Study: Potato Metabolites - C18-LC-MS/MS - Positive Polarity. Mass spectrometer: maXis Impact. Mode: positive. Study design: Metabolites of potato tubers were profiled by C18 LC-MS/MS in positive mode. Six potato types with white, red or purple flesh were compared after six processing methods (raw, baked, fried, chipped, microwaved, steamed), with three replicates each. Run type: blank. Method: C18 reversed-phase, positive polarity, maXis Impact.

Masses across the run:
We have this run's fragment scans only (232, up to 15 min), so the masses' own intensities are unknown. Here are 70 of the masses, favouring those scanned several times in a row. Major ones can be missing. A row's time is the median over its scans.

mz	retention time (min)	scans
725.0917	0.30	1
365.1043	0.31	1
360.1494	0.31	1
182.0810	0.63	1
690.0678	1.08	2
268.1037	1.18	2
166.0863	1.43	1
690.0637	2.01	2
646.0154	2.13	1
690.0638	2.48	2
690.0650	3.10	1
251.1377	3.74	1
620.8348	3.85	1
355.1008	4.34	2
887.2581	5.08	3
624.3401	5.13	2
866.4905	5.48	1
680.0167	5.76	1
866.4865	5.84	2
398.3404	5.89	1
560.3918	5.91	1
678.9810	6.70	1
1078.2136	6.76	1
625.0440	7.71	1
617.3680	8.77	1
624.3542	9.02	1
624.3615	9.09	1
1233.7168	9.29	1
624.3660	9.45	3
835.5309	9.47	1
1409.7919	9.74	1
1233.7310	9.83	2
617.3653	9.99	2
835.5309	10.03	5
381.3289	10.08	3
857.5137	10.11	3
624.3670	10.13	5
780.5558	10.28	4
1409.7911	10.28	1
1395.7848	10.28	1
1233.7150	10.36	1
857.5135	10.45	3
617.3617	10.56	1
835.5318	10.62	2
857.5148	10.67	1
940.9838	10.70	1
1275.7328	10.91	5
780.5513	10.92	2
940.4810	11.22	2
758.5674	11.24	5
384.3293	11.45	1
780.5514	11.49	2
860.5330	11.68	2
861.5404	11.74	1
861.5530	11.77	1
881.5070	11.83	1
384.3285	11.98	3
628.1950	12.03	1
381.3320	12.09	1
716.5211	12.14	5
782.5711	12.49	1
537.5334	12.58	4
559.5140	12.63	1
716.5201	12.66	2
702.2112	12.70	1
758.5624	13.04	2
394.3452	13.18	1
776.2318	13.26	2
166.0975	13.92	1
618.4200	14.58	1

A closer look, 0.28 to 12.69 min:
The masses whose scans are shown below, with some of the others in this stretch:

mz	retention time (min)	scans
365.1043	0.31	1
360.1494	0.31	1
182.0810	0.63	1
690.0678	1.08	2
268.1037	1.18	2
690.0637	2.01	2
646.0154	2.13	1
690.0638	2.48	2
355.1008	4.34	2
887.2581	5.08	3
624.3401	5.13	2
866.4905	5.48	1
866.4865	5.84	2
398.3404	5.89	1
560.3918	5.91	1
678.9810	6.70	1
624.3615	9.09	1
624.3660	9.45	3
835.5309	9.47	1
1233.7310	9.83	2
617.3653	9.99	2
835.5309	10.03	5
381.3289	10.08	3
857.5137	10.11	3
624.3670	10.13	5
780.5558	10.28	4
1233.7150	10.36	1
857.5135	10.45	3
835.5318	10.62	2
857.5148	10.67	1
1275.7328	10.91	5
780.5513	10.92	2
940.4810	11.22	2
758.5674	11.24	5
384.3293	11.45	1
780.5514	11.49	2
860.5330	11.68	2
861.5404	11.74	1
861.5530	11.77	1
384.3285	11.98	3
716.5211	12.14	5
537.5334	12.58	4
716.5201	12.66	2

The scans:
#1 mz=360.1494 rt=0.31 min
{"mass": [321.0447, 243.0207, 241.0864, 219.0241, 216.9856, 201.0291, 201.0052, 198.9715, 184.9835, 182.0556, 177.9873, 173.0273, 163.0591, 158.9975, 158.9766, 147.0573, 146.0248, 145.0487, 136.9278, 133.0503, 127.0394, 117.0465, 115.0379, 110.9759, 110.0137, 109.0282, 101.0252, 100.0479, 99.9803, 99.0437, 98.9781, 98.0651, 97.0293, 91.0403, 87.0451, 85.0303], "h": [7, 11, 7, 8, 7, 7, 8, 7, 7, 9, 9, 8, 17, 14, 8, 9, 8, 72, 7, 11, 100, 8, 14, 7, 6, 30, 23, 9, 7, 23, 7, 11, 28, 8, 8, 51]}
Ion formula C12H26NO11+; adduct and structure open. (p = 1.00).
Fragment ions: m/z 163.0591 C6H11O5+ | m/z 145.0487 C6H9O4+ | m/z 133.0503 C5H9O4+ | m/z 127.0394 C6H7O3+ | m/z 115.0379 C5H7O3+ | m/z 109.0282 C6H5O2+ | m/z 99.0437 C5H7O2+ | m/z 97.0293 C5H5O2+ | m/z 87.0451 C4H7O2+

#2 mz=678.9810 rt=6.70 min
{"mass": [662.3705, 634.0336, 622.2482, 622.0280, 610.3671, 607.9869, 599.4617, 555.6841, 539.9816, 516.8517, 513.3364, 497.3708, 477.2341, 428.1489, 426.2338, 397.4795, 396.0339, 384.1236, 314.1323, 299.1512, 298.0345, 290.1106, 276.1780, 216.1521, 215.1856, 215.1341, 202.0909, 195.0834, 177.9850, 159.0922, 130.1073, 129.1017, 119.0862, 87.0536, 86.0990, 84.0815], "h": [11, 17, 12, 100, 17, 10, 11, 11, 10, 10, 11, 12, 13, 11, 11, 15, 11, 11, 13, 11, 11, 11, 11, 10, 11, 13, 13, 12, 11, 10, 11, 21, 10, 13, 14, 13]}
Small ions: 119.0862 C9H11+, 84.0815 C5H10N+. Formula: undetermined. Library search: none.

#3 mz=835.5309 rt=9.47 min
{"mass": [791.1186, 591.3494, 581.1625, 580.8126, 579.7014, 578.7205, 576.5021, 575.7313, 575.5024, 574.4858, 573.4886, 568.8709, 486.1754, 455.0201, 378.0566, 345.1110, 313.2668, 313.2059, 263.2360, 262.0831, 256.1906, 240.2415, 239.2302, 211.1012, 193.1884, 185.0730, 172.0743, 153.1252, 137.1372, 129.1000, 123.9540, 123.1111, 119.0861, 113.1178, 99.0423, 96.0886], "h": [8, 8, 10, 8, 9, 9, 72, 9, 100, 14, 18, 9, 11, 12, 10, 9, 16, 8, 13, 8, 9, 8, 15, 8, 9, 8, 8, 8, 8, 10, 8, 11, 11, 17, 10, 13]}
Likely formula C43H79O13P ([M+H]+, ion C43H80O13P+). (p = 0.75).
Fragment ions: m/z 591.3494 C26H56O12P+ | m/z 575.5024 C37H67O4+ | m/z 573.4886 C37H65O4+ | m/z 263.2360 C18H31O+ | m/z 119.0861 C9H11+

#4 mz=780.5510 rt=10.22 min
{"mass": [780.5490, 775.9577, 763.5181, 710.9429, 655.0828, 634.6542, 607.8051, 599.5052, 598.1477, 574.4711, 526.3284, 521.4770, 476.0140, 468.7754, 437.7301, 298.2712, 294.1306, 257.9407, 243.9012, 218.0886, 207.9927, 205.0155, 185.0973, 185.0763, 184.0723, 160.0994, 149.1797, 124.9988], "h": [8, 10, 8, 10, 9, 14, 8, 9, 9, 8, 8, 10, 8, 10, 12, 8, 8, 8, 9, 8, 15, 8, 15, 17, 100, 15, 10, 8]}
Level 3: PC 36:5 | C44H78NO8P | [M+H]+.
Fragment ions: m/z 780.5490 precursor | m/z 599.5052 C39H67O4+ | m/z 526.3284 C28H49NO6P+ | m/z 207.9927 C9H5O4P+• | m/z 185.0973 C13H13O+ | m/z 184.0723 C5H15NO4P+ | m/z 124.9988 C2H6O4P+

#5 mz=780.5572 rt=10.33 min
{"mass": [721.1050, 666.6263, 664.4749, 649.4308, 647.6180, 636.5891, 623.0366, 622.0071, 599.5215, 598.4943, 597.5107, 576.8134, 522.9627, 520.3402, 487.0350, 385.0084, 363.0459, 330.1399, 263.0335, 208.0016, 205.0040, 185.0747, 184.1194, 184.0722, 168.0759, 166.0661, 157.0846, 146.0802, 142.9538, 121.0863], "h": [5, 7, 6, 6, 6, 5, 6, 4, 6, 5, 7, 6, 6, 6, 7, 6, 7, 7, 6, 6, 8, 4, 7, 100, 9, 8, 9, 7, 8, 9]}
Level 3: PC 36:5 | C44H78NO8P | [M+H]+.
Fragment ions: m/z 520.3402 C26H51NO7P+ | m/z 205.0040 C10H6O3P+ | m/z 184.0722 C5H15NO4P+ | m/z 166.0661 C12H8N+ | m/z 157.0846 C8H13O3+ | m/z 146.0802 C6H12NO3+ | m/z 142.9538 C4O4P+ | m/z 121.0863 C5H13O3+

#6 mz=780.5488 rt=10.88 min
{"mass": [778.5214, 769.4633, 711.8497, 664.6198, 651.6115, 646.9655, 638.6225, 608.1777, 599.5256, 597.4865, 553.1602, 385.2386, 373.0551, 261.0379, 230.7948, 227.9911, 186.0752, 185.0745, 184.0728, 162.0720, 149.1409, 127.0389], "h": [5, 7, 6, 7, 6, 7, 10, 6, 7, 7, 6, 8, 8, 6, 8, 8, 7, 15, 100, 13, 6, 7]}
Likely formula C44H78NO8P ([M+H]+, ion C44H79NO8P+). (p = 1.00). Class: Glycerophospholipids.
Fragment ions: m/z 385.2386 C24H33O4+ | m/z 184.0728 C5H15NO4P+ | m/z 127.0389 C6H7O3+

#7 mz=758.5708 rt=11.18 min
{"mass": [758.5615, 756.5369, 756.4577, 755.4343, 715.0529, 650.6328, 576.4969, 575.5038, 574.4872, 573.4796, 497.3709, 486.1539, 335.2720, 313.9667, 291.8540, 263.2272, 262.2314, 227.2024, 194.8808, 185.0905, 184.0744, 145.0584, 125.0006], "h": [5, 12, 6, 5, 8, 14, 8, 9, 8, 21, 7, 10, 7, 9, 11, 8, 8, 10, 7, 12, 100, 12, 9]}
Lipid: PC 34:2 (C42H80NO8P, [M+H]+).
Fragment ions: m/z 758.5615 precursor | m/z 576.4969 C36H66NO4+ | m/z 575.5038 C37H67O4+ | m/z 125.0006 C2H6O4P+

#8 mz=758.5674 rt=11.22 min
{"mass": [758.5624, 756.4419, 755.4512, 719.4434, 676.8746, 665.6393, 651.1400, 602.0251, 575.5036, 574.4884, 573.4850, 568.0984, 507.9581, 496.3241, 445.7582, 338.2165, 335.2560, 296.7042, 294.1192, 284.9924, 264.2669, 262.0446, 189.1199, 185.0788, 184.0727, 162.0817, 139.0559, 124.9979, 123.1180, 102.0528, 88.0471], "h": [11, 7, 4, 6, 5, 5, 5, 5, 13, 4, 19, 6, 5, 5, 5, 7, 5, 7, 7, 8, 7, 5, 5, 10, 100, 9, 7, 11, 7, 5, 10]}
PC 34:2, C42H80NO8P, [M+H]+; phosphatidylcholine by its class-specific fragments.
Fragment ions: m/z 758.5624 precursor | m/z 575.5036 C37H67O4+ | m/z 573.4850 C37H65O4+ | m/z 335.2560 C21H35O3+ | m/z 264.2669 C18H34N+ | m/z 184.0727 C5H15NO4P+

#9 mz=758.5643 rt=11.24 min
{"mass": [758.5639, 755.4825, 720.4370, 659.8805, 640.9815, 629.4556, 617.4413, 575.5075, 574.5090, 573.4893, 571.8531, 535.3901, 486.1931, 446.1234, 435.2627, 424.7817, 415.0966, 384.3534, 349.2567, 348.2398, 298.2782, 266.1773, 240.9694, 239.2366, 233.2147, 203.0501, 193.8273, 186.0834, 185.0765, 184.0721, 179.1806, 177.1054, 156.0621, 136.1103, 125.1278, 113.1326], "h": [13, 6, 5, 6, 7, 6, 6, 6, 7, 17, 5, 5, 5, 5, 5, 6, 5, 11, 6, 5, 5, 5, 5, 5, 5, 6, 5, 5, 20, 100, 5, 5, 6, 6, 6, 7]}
Tentative composition C42H81NO8P+. (p = 0.55).
Fragment ions: m/z 758.5639 precursor | m/z 629.4556 C35H66O7P+ | m/z 573.4893 C37H65O4+ | m/z 239.2366 C16H31O+ | m/z 184.0721 C5H15NO4P+ | m/z 179.1806 C13H23+ | m/z 113.1326 C8H17+

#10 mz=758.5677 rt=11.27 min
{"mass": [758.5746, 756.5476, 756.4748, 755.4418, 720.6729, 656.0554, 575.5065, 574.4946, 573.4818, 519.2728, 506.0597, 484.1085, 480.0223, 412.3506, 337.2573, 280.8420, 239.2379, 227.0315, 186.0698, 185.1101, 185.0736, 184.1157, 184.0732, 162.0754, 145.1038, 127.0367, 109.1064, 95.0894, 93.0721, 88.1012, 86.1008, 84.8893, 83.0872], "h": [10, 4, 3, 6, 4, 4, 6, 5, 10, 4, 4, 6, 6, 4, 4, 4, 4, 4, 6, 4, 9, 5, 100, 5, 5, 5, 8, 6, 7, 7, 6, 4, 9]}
Fragments are those of a phosphatidylcholine. Mass fits PC 34:2, C42H80NO8P, as [M+H]+.
Fragment ions: m/z 758.5746 precursor | m/z 239.2379 C16H31O+ | m/z 184.0732 C5H15NO4P+ | m/z 162.0754 C6H12NO4+

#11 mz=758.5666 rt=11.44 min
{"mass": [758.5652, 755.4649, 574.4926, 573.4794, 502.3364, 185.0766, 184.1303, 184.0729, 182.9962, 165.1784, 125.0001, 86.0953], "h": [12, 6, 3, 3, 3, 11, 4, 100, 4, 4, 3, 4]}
[M+H]+ of PC 34:2, C42H80NO8P (rule-based lipid annotation).
Fragment ions: m/z 758.5652 precursor | m/z 184.0729 C5H15NO4P+ | m/z 86.0953 C5H12N+

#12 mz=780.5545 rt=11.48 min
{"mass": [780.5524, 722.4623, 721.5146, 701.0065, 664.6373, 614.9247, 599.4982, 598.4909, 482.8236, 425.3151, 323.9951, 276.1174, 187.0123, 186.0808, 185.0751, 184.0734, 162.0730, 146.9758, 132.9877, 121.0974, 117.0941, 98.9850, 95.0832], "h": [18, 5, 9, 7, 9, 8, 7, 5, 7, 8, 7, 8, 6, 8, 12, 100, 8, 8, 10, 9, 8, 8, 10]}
Level 3: PC 36:5 | C44H78NO8P | [M+H]+. Sum composition; the individual chains are not resolved.
Fragment ions: m/z 780.5524 precursor | m/z 721.5146 C42H74O7P+ (loss of C2H5NO) | m/z 598.4909 C35H69NO4P+ | m/z 425.3151 C25H46O3P+ | m/z 184.0734 C5H15NO4P+ | m/z 98.9850 H4O4P+

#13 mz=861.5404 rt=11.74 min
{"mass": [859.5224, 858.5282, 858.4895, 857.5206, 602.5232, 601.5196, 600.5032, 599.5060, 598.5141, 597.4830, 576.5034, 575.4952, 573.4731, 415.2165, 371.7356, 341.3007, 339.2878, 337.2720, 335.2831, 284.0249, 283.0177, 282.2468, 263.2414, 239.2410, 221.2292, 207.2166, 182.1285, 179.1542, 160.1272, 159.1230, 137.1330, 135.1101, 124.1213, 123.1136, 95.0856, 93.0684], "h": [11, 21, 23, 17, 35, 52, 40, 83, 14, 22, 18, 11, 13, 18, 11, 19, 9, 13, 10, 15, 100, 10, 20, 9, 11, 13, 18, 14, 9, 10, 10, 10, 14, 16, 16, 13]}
Small ions: 159.1230 C6H15N4O+, 137.1330 C10H17+, 95.0856 C7H11+. Formula: undetermined. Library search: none.

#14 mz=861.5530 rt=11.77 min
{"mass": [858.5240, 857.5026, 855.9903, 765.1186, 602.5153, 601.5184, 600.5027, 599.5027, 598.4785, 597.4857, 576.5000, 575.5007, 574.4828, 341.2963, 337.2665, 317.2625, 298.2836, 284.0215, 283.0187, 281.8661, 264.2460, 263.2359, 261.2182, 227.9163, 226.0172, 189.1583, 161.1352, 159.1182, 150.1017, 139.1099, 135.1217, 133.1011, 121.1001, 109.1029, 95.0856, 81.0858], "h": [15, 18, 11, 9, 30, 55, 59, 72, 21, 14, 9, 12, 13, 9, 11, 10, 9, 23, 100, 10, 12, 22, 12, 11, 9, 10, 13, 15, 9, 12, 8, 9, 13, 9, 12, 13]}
Small ions: 133.1011 C10H13+, 95.0856 C7H11+. Formula: undetermined. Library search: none.

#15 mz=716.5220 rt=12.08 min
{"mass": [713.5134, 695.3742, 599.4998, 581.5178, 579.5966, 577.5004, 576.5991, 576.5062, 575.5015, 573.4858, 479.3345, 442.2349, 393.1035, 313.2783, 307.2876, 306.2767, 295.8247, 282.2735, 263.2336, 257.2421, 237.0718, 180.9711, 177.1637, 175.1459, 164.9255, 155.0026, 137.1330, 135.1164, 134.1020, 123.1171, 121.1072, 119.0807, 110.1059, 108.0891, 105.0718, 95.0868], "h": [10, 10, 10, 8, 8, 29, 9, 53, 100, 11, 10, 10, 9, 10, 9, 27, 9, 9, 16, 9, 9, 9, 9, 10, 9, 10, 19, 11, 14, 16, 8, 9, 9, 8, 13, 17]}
Level 3: PE 34:2 | C39H74NO8P | [M+H]+. Sum composition; the individual chains are not resolved.
Fragment ions: m/z 581.5178 C36H69O5+ | m/z 575.5015 C37H67O4+ | m/z 573.4858 C37H65O4+ | m/z 313.2783 C22H35N+• | m/z 306.2767 C20H36NO+ | m/z 177.1637 C13H21+ | m/z 137.1330 C10H17+ | m/z 135.1164 C10H15+ | m/z 123.1171 C9H15+

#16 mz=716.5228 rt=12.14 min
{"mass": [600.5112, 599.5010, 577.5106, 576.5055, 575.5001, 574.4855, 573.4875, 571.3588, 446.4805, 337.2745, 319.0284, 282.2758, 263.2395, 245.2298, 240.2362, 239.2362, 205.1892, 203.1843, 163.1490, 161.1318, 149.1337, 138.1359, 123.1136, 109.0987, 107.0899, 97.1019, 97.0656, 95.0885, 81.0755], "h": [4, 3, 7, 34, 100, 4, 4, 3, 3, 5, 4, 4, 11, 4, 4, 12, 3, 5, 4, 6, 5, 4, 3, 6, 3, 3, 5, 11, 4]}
[M+H]+ of PE 34:2, C39H74NO8P (rule-based lipid annotation).
Fragment ions: m/z 575.5001 C37H67O4+ | m/z 337.2745 C21H37O3+ | m/z 239.2362 C16H31O+ | m/z 161.1318 C12H17+ | m/z 97.0656 C6H9O+

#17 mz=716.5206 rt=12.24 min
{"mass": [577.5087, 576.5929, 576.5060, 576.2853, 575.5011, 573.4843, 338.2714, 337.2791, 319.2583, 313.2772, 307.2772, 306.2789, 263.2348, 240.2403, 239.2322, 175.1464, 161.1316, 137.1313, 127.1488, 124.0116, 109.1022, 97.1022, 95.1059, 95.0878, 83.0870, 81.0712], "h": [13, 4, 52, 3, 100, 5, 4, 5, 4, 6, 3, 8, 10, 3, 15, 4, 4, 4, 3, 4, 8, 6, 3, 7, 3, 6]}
Level 3: PE 34:2 | C39H74NO8P | [M+H]+.
Fragment ions: m/z 575.5011 C37H67O4+ | m/z 573.4843 C37H65O4+ | m/z 306.2789 C20H36NO+ | m/z 263.2348 C18H31O+ | m/z 109.1022 C8H13+ | m/z 97.1022 C7H13+

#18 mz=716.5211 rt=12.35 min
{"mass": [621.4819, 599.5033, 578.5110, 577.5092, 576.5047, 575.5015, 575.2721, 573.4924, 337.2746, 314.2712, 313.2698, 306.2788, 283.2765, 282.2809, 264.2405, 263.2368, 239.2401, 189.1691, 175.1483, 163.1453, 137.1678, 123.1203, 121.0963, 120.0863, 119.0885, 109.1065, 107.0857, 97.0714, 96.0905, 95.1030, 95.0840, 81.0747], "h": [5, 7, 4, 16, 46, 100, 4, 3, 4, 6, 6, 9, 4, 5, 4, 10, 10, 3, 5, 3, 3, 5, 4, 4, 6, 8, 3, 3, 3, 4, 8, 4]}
PE 34:2, C39H74NO8P, [M+H]+; phosphatidylethanolamine by its class-specific fragments.
Fragment ions: m/z 621.4819 C34H70O7P+ (loss of C5H5NO) | m/z 575.5015 C37H67O4+ | m/z 337.2746 C21H37O3+ | m/z 314.2712 C18H36NO3+ | m/z 306.2788 C20H36NO+ | m/z 282.2809 C18H36NO+ | m/z 263.2368 C18H31O+ | m/z 175.1483 C13H19+

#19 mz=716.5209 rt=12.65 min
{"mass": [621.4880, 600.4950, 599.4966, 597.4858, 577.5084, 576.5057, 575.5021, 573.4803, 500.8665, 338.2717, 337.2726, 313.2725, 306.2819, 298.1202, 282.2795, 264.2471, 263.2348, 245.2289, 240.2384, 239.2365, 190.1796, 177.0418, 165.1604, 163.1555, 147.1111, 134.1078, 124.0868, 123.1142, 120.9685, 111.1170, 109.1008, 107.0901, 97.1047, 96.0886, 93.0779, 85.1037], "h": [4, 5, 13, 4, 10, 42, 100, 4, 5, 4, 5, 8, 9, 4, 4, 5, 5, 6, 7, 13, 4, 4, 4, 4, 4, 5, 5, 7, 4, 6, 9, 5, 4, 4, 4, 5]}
Fragments are those of a phosphatidylethanolamine. Mass fits PE 34:2, C39H74NO8P, as [M+H]+.
Fragment ions: m/z 575.5021 C37H67O4+ | m/z 337.2726 C21H37O3+ | m/z 313.2725 C19H37O3+ | m/z 282.2795 C18H36NO+ | m/z 263.2348 C18H31O+ | m/z 239.2365 C16H31O+ | m/z 190.1796 C10H24NO2+ | m/z 111.1170 C8H15+ | m/z 109.1008 C8H13+

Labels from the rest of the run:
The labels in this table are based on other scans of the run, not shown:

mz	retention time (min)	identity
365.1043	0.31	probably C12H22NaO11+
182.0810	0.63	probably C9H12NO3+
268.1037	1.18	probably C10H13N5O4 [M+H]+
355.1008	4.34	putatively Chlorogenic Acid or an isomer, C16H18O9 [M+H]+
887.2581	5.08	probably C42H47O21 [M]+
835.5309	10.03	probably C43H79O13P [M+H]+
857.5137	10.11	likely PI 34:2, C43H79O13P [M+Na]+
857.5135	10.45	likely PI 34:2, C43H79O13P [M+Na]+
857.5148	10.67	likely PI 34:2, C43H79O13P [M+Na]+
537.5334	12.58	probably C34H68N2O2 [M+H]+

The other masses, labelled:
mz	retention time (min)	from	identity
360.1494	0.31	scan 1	C12H26NO11+
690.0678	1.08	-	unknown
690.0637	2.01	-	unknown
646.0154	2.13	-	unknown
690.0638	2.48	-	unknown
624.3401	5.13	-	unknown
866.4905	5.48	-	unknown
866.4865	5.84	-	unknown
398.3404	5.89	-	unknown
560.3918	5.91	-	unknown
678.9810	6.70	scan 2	unknown
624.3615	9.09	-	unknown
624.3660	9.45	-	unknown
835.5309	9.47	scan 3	probably C43H79O13P [M+H]+
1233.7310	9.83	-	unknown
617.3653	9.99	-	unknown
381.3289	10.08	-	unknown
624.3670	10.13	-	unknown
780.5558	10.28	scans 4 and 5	PC 36:5, C44H78NO8P [M+H]+
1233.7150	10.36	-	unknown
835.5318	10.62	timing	probably [M+H]+ of the molecule that gives 857.5148 (likely PI 34:2)
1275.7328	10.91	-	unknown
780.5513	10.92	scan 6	probably C44H78NO8P [M+H]+
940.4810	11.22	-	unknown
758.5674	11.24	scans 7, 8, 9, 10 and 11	PC 34:2, C42H80NO8P [M+H]+
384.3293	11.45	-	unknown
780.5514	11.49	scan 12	PC 36:5, C44H78NO8P [M+H]+
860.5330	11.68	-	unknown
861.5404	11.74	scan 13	unknown
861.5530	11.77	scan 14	unknown
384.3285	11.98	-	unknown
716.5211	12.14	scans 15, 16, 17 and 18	PE 34:2, C39H74NO8P [M+H]+
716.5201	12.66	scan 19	PE 34:2, C39H74NO8P [M+H]+

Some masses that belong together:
- At 10.67 min, 2 masses probably come from one molecule, likely PI 34:2 (C43H79O13P): 857.5148 [M+Na]+ and 835.5318 [M+H]+.